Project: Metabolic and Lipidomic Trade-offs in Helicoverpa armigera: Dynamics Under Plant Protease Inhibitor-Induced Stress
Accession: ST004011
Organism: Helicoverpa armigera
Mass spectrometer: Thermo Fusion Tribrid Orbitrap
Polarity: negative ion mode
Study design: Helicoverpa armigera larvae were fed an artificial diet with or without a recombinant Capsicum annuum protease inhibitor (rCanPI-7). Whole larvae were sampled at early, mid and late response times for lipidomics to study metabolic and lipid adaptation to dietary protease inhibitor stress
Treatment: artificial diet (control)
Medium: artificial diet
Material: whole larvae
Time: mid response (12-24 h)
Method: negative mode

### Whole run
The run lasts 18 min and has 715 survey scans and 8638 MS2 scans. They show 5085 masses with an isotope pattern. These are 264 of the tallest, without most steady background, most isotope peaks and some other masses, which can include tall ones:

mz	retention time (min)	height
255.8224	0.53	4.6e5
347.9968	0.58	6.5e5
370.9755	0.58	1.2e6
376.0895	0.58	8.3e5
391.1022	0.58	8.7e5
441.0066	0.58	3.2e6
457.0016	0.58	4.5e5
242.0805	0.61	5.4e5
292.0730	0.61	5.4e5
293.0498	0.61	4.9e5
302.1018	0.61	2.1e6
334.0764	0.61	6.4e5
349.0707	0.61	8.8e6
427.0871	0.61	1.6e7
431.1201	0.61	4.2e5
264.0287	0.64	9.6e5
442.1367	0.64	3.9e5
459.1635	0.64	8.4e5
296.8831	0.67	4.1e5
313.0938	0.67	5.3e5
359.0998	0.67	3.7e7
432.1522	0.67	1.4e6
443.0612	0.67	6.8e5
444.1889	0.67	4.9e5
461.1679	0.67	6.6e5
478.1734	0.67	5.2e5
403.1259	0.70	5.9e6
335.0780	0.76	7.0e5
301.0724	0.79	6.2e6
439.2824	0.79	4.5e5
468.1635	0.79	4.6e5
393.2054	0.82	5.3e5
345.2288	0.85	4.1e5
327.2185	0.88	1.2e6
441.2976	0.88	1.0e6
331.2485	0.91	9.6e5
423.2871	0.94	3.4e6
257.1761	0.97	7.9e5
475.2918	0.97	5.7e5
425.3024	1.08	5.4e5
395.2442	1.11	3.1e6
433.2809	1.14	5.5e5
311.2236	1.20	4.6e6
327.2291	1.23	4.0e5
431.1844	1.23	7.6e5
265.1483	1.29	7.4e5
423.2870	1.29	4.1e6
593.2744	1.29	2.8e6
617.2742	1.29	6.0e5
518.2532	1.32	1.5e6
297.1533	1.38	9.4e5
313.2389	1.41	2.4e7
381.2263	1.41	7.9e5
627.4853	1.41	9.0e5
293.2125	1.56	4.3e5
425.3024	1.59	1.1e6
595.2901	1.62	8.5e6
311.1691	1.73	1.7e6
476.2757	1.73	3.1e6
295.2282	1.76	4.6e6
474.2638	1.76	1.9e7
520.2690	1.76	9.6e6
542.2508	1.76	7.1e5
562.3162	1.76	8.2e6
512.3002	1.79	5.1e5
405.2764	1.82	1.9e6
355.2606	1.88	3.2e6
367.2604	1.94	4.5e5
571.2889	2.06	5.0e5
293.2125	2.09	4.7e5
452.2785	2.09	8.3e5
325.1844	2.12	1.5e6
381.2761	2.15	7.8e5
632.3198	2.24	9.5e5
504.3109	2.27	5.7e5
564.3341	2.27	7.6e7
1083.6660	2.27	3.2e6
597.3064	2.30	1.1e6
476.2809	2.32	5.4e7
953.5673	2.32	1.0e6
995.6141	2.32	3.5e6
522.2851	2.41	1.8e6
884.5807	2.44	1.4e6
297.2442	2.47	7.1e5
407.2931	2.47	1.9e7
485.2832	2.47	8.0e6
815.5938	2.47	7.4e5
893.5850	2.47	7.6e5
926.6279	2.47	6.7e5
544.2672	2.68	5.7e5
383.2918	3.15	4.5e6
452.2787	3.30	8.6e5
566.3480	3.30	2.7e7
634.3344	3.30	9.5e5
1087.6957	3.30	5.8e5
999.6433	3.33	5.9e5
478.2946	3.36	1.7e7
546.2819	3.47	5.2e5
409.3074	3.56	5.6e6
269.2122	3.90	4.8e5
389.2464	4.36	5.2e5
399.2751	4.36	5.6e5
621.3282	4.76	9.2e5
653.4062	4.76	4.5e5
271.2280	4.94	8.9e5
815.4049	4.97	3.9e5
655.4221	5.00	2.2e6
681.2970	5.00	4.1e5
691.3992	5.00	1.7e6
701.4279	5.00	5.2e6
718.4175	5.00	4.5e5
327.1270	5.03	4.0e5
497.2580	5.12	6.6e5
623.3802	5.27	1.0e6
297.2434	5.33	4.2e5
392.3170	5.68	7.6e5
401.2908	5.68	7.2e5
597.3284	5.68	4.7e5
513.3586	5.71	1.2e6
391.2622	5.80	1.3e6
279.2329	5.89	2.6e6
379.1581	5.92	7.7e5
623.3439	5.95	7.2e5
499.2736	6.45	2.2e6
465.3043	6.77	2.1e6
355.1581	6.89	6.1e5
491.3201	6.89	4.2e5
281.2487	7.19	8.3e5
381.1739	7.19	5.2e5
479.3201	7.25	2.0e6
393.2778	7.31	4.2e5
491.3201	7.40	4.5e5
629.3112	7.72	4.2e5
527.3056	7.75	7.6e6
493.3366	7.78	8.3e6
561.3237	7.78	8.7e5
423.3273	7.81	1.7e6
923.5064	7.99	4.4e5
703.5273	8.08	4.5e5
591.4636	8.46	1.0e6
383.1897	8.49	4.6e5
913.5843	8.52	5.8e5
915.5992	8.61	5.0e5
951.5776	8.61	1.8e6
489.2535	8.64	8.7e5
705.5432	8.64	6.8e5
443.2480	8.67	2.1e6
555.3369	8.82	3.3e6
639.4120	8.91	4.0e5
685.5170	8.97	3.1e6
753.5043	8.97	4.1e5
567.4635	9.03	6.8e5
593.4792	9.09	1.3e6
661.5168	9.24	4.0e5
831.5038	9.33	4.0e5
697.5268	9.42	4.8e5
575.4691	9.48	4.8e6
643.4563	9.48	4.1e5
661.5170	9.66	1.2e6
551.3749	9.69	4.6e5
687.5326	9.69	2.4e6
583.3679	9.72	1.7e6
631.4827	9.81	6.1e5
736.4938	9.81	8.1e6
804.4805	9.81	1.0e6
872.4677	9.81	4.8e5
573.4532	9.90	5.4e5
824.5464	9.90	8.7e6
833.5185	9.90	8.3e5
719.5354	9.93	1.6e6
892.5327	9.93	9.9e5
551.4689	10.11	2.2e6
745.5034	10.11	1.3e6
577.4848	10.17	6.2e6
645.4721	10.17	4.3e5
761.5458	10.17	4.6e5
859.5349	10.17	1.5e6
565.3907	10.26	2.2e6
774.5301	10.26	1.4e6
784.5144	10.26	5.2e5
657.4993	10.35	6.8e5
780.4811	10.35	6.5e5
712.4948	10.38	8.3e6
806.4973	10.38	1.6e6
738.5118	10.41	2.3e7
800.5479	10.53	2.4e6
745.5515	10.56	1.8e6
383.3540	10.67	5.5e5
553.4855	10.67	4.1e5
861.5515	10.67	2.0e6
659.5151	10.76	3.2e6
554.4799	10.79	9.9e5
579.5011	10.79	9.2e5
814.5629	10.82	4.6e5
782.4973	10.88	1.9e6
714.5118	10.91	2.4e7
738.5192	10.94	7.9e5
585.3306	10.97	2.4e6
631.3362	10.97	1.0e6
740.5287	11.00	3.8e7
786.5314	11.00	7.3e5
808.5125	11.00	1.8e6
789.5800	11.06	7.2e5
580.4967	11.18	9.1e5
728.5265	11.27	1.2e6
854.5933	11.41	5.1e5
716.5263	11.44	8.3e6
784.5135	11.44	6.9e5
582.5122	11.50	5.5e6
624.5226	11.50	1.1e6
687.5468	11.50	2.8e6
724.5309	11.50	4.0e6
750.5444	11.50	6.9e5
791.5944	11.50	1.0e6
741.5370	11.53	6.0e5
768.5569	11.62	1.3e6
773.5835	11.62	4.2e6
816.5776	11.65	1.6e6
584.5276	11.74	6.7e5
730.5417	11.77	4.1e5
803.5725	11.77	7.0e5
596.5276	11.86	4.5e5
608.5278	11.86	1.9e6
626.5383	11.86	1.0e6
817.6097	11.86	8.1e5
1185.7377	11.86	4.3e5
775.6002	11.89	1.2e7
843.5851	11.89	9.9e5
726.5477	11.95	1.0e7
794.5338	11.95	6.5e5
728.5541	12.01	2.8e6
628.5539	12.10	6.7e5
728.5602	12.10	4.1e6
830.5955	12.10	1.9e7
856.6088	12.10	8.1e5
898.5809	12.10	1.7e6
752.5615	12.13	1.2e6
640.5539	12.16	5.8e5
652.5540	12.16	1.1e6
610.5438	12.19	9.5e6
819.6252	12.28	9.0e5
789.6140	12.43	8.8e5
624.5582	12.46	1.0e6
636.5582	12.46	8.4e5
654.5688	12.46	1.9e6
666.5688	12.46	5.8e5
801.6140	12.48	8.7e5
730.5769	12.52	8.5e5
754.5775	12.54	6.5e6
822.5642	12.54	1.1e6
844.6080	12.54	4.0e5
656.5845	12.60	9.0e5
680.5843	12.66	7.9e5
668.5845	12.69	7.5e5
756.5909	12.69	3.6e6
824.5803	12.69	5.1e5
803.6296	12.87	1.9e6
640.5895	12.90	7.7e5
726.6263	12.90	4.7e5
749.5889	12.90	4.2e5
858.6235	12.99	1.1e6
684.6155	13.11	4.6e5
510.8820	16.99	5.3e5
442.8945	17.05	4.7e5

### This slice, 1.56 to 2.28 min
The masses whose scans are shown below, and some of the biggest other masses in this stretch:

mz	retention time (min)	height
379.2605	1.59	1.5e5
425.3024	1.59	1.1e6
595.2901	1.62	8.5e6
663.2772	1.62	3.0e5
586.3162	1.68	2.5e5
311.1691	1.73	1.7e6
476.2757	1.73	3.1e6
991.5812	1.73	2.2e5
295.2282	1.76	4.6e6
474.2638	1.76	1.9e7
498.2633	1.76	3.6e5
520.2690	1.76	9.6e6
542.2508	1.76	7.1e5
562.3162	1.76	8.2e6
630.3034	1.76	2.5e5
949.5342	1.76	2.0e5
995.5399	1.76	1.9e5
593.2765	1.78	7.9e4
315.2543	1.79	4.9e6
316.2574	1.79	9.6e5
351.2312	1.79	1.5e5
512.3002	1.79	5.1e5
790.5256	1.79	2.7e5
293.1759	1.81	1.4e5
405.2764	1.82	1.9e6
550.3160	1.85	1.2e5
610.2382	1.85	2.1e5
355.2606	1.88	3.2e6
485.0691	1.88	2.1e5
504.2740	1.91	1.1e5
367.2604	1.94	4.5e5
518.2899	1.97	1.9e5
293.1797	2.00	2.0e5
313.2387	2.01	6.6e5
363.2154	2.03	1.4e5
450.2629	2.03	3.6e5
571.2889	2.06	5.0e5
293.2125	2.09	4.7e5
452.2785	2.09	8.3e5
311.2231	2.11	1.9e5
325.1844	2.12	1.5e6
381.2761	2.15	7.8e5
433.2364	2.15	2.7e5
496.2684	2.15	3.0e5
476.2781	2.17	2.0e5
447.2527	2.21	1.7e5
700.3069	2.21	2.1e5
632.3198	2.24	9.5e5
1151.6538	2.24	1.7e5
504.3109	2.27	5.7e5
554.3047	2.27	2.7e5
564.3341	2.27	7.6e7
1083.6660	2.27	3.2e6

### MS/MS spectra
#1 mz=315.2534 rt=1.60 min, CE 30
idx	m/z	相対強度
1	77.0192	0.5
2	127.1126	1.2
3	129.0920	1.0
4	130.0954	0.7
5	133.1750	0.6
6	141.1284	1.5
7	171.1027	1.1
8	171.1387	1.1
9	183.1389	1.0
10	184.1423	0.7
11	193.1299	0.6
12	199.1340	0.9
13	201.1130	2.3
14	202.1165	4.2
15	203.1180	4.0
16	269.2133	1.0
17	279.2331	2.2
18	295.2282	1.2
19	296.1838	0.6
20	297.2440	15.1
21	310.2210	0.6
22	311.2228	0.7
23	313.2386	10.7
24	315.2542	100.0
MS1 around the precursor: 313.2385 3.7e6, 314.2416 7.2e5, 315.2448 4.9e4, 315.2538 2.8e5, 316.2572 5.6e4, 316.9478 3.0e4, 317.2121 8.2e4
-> Formula C18H36O4, ion [M-H]-. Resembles 9,10-Dihydroxystearic acid (CCCCCCCCC(O)C(O)CCCCCCCC(=O)O) but not peak for peak; possibly an isomer. Lipid shorthand: FA 18:0;O2. Branching and double-bond position are not determined by this spectrum.
Peak assignments:
- 127.1126 = C8H15O-
- 141.1284 = C9H17O-
- 171.1027 = C9H15O3-
- 171.1387 = C10H19O2-
- 201.1130 = C10H17O4-
- 279.2331 = C18H31O2- (2 H2O lost)
- 297.2440 = C18H33O3- (H2O lost)
- 315.2542 = C18H35O4- precursor

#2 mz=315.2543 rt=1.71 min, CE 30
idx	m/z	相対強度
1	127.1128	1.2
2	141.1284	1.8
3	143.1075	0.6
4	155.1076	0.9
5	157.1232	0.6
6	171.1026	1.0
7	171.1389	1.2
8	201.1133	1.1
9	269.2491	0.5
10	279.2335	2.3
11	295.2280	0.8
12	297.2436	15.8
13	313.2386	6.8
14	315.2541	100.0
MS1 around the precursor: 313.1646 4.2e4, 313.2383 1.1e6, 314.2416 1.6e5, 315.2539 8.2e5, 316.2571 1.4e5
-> 9,10-Dihydroxystearic acid, C18H36O4, [M-H]-, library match (level 2). SMILES CCCCCCCCC(O)C(O)CCCCCCCC(=O)O Chain isomers are possible.
Peak assignments:
- 127.1128 = C8H15O-
- 141.1284 = C9H17O-
- 155.1076 = C9H15O2-
- 171.1026 = C9H15O3-
- 171.1389 = C10H19O2-
- 201.1133 = C10H17O4-
- 279.2335 = C18H31O2- (2 H2O lost)
- 297.2436 = C18H33O3- (H2O lost)
- 315.2541 = C18H35O4- precursor

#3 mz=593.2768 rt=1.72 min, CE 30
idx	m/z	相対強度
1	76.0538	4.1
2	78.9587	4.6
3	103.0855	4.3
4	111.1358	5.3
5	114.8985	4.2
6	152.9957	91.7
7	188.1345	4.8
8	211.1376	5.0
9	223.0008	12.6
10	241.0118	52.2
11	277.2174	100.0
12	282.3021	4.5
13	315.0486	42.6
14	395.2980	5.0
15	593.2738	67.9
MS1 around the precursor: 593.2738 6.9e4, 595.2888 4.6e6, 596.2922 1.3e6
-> Fragments are those of a lysophosphatidylinositol. Mass fits LPI 18:3, C27H47O12P, as [M-H]-.
Peak assignments:
- 78.9587 = O3P-
- 152.9957 = C3H6O5P-
- 223.0008 = C6H8O7P-
- 241.0118 = C6H10O8P-
- 277.2174 = C18H29O2-
- 315.0486 = C9H16O10P-
- 593.2738 = C27H46O12P- precursor

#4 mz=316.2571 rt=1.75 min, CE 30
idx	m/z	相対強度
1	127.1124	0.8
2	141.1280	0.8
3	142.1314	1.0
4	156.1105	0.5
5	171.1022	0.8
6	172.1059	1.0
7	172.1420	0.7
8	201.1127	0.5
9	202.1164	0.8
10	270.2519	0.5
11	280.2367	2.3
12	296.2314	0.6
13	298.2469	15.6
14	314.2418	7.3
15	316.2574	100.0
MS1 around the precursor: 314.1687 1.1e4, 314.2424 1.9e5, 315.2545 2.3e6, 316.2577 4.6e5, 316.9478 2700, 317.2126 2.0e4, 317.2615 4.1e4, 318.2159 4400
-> Ion formula C18H35O4-; adduct and structure open. The selected precursor is its M+1 isotope peak.

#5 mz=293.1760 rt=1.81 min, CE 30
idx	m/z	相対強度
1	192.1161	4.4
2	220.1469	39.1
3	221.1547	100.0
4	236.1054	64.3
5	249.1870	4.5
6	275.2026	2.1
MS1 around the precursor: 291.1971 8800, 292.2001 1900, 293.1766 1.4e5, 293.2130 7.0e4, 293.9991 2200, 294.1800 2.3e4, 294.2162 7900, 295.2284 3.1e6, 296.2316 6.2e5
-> Best formula C15H22O2 as [M+CH3COO]-; not identified further.
Peak assignments:
- 220.1469 = C14H20O2-•
- 221.1547 = C14H21O2- (C3H4O2 lost)
- 236.1054 = C13H16O4-•
- 249.1870 = C16H25O2- (CO2 lost)

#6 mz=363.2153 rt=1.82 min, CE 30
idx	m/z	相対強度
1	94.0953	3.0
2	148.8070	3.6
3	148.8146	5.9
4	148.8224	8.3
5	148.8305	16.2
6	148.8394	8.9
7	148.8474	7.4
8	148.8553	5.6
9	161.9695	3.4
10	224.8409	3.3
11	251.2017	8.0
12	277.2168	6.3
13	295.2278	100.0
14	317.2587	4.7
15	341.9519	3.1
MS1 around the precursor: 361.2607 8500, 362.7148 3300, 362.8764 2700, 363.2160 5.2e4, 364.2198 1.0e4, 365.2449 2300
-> Ion formula C19H32NaO5-; adduct and structure open. Another ion of the same compound would help confirm this. Estimated probability 0.92.
Peak assignments:
- 251.2017 = C16H27O2-
- 277.2168 = C18H29O2- (CH3NaO3 lost)
- 295.2278 = C18H31O3- (CHNaO2 lost)

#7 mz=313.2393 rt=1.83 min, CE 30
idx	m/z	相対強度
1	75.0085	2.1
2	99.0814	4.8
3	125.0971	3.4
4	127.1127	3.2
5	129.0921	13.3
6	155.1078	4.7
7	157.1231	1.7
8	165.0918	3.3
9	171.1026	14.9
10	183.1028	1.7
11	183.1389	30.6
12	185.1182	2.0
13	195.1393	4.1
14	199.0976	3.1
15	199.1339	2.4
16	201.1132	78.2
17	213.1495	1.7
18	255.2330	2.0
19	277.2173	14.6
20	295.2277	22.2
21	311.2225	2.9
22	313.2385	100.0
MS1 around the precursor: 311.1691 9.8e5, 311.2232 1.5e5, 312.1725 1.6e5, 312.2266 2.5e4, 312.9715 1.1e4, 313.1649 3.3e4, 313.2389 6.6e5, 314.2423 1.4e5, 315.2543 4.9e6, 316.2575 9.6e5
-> Ion formula C18H33O4-; adduct and structure open. Estimated probability 1.00. Likely class: Fatty Acyls.
Peak assignments:
- 99.0814 = C6H11O-
- 125.0971 = C8H13O-
- 127.1127 = C8H15O-
- 129.0921 = C7H13O2-
- 155.1078 = C9H15O2-
- 165.0918 = C10H13O2-
- 171.1026 = C9H15O3-
- 183.1389 = C11H19O2-
- 195.1393 = C12H19O2-
- 201.1132 = C10H17O4-
- 277.2173 = C18H29O2- (2 H2O lost)
- 295.2277 = C18H31O3- (H2O lost)
- 313.2385 = C18H33O4- precursor

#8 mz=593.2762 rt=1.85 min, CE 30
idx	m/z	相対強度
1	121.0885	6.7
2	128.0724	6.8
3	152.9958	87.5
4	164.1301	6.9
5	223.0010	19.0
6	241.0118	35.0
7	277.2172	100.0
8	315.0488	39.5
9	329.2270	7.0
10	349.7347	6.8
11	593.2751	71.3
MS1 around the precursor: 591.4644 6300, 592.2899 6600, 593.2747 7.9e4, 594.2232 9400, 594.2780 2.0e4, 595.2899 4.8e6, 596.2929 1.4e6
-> Fragments are those of a lysophosphatidylinositol. Mass fits LPI 18:3, C27H47O12P, as [M-H]-.
Peak assignments:
- 152.9958 = C3H6O5P-
- 223.0010 = C6H8O7P-
- 241.0118 = C6H10O8P-
- 277.2172 = C18H29O2-
- 315.0488 = C9H16O10P-
- 329.2270 = C25H29-
- 593.2751 = C27H46O12P- precursor

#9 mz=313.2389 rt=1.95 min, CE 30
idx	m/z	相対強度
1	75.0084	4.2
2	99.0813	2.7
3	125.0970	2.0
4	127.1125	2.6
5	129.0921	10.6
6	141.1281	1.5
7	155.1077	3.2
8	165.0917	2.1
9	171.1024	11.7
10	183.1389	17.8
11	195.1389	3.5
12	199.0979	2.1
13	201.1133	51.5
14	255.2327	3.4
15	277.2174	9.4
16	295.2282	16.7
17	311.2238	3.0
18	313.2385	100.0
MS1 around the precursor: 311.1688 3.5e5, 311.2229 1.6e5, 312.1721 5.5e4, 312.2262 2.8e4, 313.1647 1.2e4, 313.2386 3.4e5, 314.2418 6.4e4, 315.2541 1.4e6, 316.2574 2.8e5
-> Ion formula C18H33O4-; adduct and structure open. Estimated probability 1.00. Likely class: Fatty Acyls.
Peak assignments:
- 75.0084 = C2H3O3-
- 99.0813 = C6H11O-
- 127.1125 = C8H15O-
- 129.0921 = C7H13O2-
- 155.1077 = C9H15O2-
- 165.0917 = C10H13O2-
- 171.1024 = C9H15O3-
- 183.1389 = C11H19O2-
- 195.1389 = C12H19O2-
- 199.0979 = C10H15O4-
- 201.1133 = C10H17O4-
- 255.2327 = C16H31O2- (C2H2O2 lost)
- 277.2174 = C18H29O2- (2 H2O lost)
- 295.2282 = C18H31O3- (H2O lost)
- 313.2385 = C18H33O4- precursor

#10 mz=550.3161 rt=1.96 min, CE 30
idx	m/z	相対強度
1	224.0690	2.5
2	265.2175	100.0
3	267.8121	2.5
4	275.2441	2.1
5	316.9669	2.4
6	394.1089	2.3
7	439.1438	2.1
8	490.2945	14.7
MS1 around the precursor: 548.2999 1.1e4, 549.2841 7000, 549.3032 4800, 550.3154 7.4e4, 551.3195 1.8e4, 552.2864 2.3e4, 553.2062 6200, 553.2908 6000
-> lysophosphatidylcholine; LPC 17:2; C25H48NO7P; [M+HCOO]-.
Peak assignments:
- 265.2175 = C17H29O2-
- 490.2945 = C24H45NO7P- (C2H4O2 lost)

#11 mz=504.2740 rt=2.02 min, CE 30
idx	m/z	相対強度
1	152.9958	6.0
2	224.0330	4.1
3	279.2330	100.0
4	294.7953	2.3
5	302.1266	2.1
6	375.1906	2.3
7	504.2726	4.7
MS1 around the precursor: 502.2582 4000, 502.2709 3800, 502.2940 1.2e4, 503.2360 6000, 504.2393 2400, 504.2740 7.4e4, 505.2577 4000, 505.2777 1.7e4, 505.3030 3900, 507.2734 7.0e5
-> C24H43NO8P-; most likely C24H44NO8P as [M-H]-. No structure assigned. Estimated probability 0.97. Likely class: Glycerophospholipids.
Peak assignments:
- 152.9958 = C3H6O5P-
- 224.0330 = C6H11NO6P-
- 279.2330 = C18H31O2-
- 504.2726 = C24H43NO8P- precursor
Possible structures for C24H44NO8P [M-H]- (probability):
- CCCCCC=CCC=CCCCCCCCC(=O)OCC(O)COP(=O)(O)OCCNC=O (in silico), p=0.18
- CCCCC=CCC=CCCCCCCCC(=O)NCCOP(=O)(O)OCC(O)COC(C)=O, p=0.06
- not listed, p=0.76

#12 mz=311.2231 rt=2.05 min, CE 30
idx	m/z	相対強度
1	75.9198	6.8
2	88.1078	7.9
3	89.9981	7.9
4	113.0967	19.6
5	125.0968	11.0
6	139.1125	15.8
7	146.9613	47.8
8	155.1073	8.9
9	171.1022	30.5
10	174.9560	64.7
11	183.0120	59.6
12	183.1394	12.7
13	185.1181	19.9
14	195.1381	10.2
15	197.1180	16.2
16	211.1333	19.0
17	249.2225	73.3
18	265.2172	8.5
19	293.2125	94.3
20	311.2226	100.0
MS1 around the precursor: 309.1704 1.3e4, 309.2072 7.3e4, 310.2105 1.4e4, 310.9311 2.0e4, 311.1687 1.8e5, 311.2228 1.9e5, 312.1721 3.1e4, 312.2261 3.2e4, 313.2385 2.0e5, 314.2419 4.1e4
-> Ion formula C18H31O4-; adduct and structure open. Estimated probability 1.00. Likely class: Fatty Acyls.
Peak assignments:
- 113.0967 = C7H13O-
- 125.0968 = C8H13O-
- 139.1125 = C9H15O-
- 155.1073 = C9H15O2-
- 171.1022 = C9H15O3-
- 183.1394 = C11H19O2-
- 185.1181 = C10H17O3-
- 197.1180 = C11H17O3-
- 211.1333 = C12H19O3-
- 249.2225 = C17H29O- (CH2O3 lost)
- 265.2172 = C17H29O2- (CH2O2 lost)
- 293.2125 = C18H29O3- (H2O lost)
- 311.2226 = C18H31O4- precursor

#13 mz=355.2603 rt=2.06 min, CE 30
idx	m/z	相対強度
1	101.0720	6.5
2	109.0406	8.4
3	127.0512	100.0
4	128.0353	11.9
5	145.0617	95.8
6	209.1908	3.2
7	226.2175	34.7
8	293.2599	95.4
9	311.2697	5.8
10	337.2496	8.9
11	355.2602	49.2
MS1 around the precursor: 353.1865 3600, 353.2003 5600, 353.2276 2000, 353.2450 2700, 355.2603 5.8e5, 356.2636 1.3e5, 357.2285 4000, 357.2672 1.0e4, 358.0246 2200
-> Ion formula C19H35N2O4-; adduct and structure open. Estimated probability 1.00. Likely class: Carboxylic acids and derivatives.
Peak assignments:
- 101.0720 = C4H9N2O-
- 109.0406 = C5H5N2O-
- 127.0512 = C5H7N2O2-
- 128.0353 = C5H6NO3-
- 145.0617 = C5H9N2O3-
- 226.2175 = C14H28NO-
- 293.2599 = C18H33N2O- (CH2O3 lost)
- 311.2697 = C18H35N2O2- (CO2 lost)
- 337.2496 = C19H33N2O3- (H2O lost)
- 355.2602 = C19H35N2O4- precursor

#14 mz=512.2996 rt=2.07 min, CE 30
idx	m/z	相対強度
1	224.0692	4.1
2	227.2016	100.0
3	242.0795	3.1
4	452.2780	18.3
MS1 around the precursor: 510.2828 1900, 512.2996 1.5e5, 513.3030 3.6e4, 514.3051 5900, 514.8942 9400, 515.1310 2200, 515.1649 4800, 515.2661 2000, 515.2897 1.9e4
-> lysophosphatidylcholine; LPC 14:0; C22H46NO7P; [M+HCOO]-.
Peak assignments:
- 224.0692 = C7H15NO5P-
- 227.2016 = C14H27O2-
- 452.2780 = C21H43NO7P- (C2H4O2 lost)

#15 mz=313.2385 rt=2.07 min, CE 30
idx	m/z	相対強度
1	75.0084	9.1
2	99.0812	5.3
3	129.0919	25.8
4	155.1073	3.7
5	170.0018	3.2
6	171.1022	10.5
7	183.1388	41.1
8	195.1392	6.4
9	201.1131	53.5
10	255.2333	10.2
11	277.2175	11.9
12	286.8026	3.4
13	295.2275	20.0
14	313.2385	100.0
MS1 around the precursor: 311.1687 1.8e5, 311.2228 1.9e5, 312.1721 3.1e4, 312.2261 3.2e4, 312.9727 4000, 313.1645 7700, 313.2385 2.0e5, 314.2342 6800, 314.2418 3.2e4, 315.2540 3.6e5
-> Ion formula C18H33O4-; adduct and structure open. Estimated probability 1.00. Likely class: Fatty Acyls.
Peak assignments:
- 75.0084 = C2H3O3-
- 99.0812 = C6H11O-
- 129.0919 = C7H13O2-
- 155.1073 = C9H15O2-
- 171.1022 = C9H15O3-
- 183.1388 = C11H19O2-
- 195.1392 = C12H19O2-
- 201.1131 = C10H17O4-
- 255.2333 = C16H31O2- (C2H2O2 lost)
- 277.2175 = C18H29O2- (2 H2O lost)
- 295.2275 = C18H31O3- (H2O lost)
- 313.2385 = C18H33O4- precursor

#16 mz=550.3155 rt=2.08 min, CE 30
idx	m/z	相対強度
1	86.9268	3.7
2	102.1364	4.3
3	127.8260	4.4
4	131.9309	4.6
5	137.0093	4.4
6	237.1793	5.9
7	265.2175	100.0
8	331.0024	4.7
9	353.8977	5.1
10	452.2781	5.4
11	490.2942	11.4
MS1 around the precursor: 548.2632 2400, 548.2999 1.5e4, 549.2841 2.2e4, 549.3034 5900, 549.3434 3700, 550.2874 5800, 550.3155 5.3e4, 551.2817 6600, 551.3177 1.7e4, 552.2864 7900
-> Fragments are those of a lysophosphatidylcholine. Mass fits LPC 17:2, C25H48NO7P, as [M+HCOO]-.
Peak assignments:
- 137.0093 = C3H5O6-
- 265.2175 = C17H29O2-
- 452.2781 = C21H43NO7P- (C5H6O2 lost)
- 490.2942 = C24H45NO7P- (C2H4O2 lost)

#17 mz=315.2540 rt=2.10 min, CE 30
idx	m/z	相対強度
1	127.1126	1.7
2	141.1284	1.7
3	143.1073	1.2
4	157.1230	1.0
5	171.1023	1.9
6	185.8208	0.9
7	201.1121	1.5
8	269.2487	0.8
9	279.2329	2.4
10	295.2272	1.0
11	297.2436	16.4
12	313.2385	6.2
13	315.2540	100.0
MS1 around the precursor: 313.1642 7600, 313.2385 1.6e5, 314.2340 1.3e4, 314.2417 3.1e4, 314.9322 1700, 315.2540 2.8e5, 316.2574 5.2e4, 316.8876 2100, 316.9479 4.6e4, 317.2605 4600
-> Tentative: 9,10-Dihydroxystearic acid (C18H36O4, [M-H]-), C(CCCCCCC(O)C(O)CCCCCCCC)C(=O)O, or a close isomer. Shorthand FA 18:0;O2. Branching and double-bond position are not determined by this spectrum.
Peak assignments:
- 127.1126 = C8H15O-
- 141.1284 = C9H17O-
- 171.1023 = C9H15O3-
- 279.2329 = C18H31O2- (2 H2O lost)
- 297.2436 = C18H33O3- (H2O lost)
- 315.2540 = C18H35O4- precursor

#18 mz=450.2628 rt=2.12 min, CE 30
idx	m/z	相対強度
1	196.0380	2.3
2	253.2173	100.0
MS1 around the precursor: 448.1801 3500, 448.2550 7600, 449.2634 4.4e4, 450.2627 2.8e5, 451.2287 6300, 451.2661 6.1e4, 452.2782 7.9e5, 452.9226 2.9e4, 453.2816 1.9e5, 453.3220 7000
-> Fragments are those of a lysophosphatidylethanolamine. Mass fits LPE 16:1, C21H42NO7P, as [M-H]-.
Peak assignments:
- 253.2173 = C16H29O2-

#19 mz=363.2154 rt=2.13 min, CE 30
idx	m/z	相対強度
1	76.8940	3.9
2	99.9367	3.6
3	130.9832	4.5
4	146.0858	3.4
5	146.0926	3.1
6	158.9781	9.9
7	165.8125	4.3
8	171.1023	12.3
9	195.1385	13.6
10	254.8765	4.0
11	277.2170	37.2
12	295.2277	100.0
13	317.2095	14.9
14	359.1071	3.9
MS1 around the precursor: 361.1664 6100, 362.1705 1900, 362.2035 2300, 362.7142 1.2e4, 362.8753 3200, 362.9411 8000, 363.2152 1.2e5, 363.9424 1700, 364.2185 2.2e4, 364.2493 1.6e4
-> Ion formula C19H32NaO5-; adduct and structure open. Estimated probability 0.91. Likely class: Fatty Acyls. Another ion of the same compound would help confirm this.
Peak assignments:
- 171.1023 = C9H15O3-
- 195.1385 = C12H19O2-
- 277.2170 = C18H29O2- (CH3NaO3 lost)
- 295.2277 = C18H31O3- (CHNaO2 lost)
- 317.2095 = C18H30NaO3- (CH2O2 lost)

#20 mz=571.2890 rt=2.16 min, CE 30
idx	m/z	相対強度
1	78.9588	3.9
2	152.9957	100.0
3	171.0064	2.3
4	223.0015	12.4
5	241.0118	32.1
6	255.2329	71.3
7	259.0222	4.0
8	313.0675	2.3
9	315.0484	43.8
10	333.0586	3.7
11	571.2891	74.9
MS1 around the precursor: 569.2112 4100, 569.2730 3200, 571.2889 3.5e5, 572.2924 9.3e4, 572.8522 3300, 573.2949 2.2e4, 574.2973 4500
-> LPI 16:0, C25H49O12P, [M-H]-; lysophosphatidylinositol by its class-specific fragments.
Peak assignments:
- 152.9957 = C3H6O5P-
- 223.0015 = C6H8O7P-
- 241.0118 = C6H10O8P-
- 255.2329 = C16H31O2-
- 259.0222 = C6H12O9P-
- 315.0484 = C9H16O10P-
- 571.2891 = C25H48O12P- precursor

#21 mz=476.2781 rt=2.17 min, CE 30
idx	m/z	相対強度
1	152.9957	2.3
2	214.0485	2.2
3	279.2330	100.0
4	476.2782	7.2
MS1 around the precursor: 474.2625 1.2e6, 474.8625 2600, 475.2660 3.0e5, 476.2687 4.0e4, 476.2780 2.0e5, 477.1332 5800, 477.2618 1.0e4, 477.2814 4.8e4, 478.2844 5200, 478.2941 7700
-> Fragments are those of a lysophosphatidylethanolamine. Mass fits LPE 18:2, C23H44NO7P, as [M-H]-.
Peak assignments:
- 279.2330 = C18H31O2-
- 476.2782 = C23H43NO7P- precursor

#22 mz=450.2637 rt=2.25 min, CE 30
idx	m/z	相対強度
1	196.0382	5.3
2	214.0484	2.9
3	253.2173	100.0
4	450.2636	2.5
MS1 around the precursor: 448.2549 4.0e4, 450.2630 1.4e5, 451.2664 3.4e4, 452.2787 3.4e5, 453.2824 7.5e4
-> A weak lead: LPE 16:1, C21H42NO7P, [M-H]-. Estimated probability 0.64.
Peak assignments:
- 196.0382 = C5H11NO5P-
- 253.2173 = C16H29O2-
- 450.2636 = C21H41NO7P- precursor

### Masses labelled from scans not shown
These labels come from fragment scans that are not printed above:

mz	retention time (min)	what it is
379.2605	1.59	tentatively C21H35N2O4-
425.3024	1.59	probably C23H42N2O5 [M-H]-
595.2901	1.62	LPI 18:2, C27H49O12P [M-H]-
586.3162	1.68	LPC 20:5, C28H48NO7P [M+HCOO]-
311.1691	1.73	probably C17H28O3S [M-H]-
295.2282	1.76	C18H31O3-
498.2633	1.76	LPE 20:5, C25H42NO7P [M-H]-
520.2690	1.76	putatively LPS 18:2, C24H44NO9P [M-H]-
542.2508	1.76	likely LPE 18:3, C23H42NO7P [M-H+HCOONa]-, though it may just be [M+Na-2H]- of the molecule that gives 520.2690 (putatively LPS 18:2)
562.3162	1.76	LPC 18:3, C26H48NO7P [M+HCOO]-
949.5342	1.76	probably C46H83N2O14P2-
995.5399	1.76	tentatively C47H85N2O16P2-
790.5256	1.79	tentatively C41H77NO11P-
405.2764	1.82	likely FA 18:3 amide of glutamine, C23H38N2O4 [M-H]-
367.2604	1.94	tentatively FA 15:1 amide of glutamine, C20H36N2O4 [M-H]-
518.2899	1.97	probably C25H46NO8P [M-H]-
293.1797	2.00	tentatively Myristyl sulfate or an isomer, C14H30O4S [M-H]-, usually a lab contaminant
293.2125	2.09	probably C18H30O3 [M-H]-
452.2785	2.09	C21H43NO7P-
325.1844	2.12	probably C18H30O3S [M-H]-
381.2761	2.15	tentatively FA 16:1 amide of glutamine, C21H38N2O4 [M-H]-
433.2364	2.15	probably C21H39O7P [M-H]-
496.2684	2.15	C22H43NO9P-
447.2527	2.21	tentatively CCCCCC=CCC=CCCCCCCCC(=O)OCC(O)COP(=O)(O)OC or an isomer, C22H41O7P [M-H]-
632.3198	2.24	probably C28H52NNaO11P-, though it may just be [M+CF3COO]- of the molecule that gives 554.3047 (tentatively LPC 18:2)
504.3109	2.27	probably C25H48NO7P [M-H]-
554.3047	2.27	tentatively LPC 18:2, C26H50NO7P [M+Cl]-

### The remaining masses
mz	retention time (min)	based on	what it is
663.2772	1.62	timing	probably [M-H+HCOONa]- of the molecule that gives 595.2901 (LPI 18:2)
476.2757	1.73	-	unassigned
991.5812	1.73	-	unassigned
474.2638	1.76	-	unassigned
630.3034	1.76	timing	probably [M+HCOO+HCOONa]- of the molecule that gives 562.3162 (LPC 18:3)
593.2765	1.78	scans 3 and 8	LPI 18:3, C27H47O12P [M-H]-
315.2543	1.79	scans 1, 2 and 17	putatively 9,10-Dihydroxystearic acid or an isomer, C18H36O4 [M-H]-
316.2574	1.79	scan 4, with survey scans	probably an isotope peak of 315.2543
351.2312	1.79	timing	probably [M+Cl]- of the molecule that gives 315.2543 (putatively 9,10-Dihydroxystearic acid or an isomer)
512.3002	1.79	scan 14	LPC 14:0, C22H46NO7P [M+HCOO]-
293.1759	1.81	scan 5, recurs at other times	probably C15H22O2 [M+CH3COO]- (perhaps background, or a peak's tail)
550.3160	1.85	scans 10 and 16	LPC 17:2, C25H48NO7P [M+HCOO]-
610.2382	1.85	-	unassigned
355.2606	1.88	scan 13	C19H35N2O4-
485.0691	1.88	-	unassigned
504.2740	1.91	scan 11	probably C24H44NO8P [M-H]-
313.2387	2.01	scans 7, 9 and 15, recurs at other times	C18H33O4- (perhaps background, or a peak's tail)
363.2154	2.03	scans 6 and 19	probably C19H32NaO5-
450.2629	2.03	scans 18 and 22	LPE 16:1, C21H42NO7P [M-H]-
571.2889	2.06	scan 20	LPI 16:0, C25H49O12P [M-H]-
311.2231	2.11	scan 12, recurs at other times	C18H31O4- (perhaps background, or a peak's tail)
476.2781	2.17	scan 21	LPE 18:2, C23H44NO7P [M-H]-
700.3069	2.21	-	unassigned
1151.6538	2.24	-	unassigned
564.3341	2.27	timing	probably [M+HCOO]- of the molecule that gives 554.3047 (tentatively LPC 18:2)
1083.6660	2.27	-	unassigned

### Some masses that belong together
- At 1.62 min, 2 masses probably come from one molecule, LPI 18:2 (C27H49O12P): 595.2901 [M-H]- and 663.2772 [M-H+HCOONa]-.
- At 1.76 min, 2 masses probably come from one molecule, LPC 18:3 (C26H48NO7P): 562.3162 [M+HCOO]- and 630.3034 [M+HCOO+HCOONa]-.
- At 1.79 min, 2 masses probably come from one molecule, putatively 9,10-Dihydroxystearic acid or an isomer (C18H36O4): 315.2543 [M-H]- and 351.2312 [M+Cl]-.
- At 2.27 min, 2 masses probably come from one molecule, tentatively LPC 18:2 (C26H50NO7P): 554.3047 [M+Cl]- and 564.3341 [M+HCOO]-.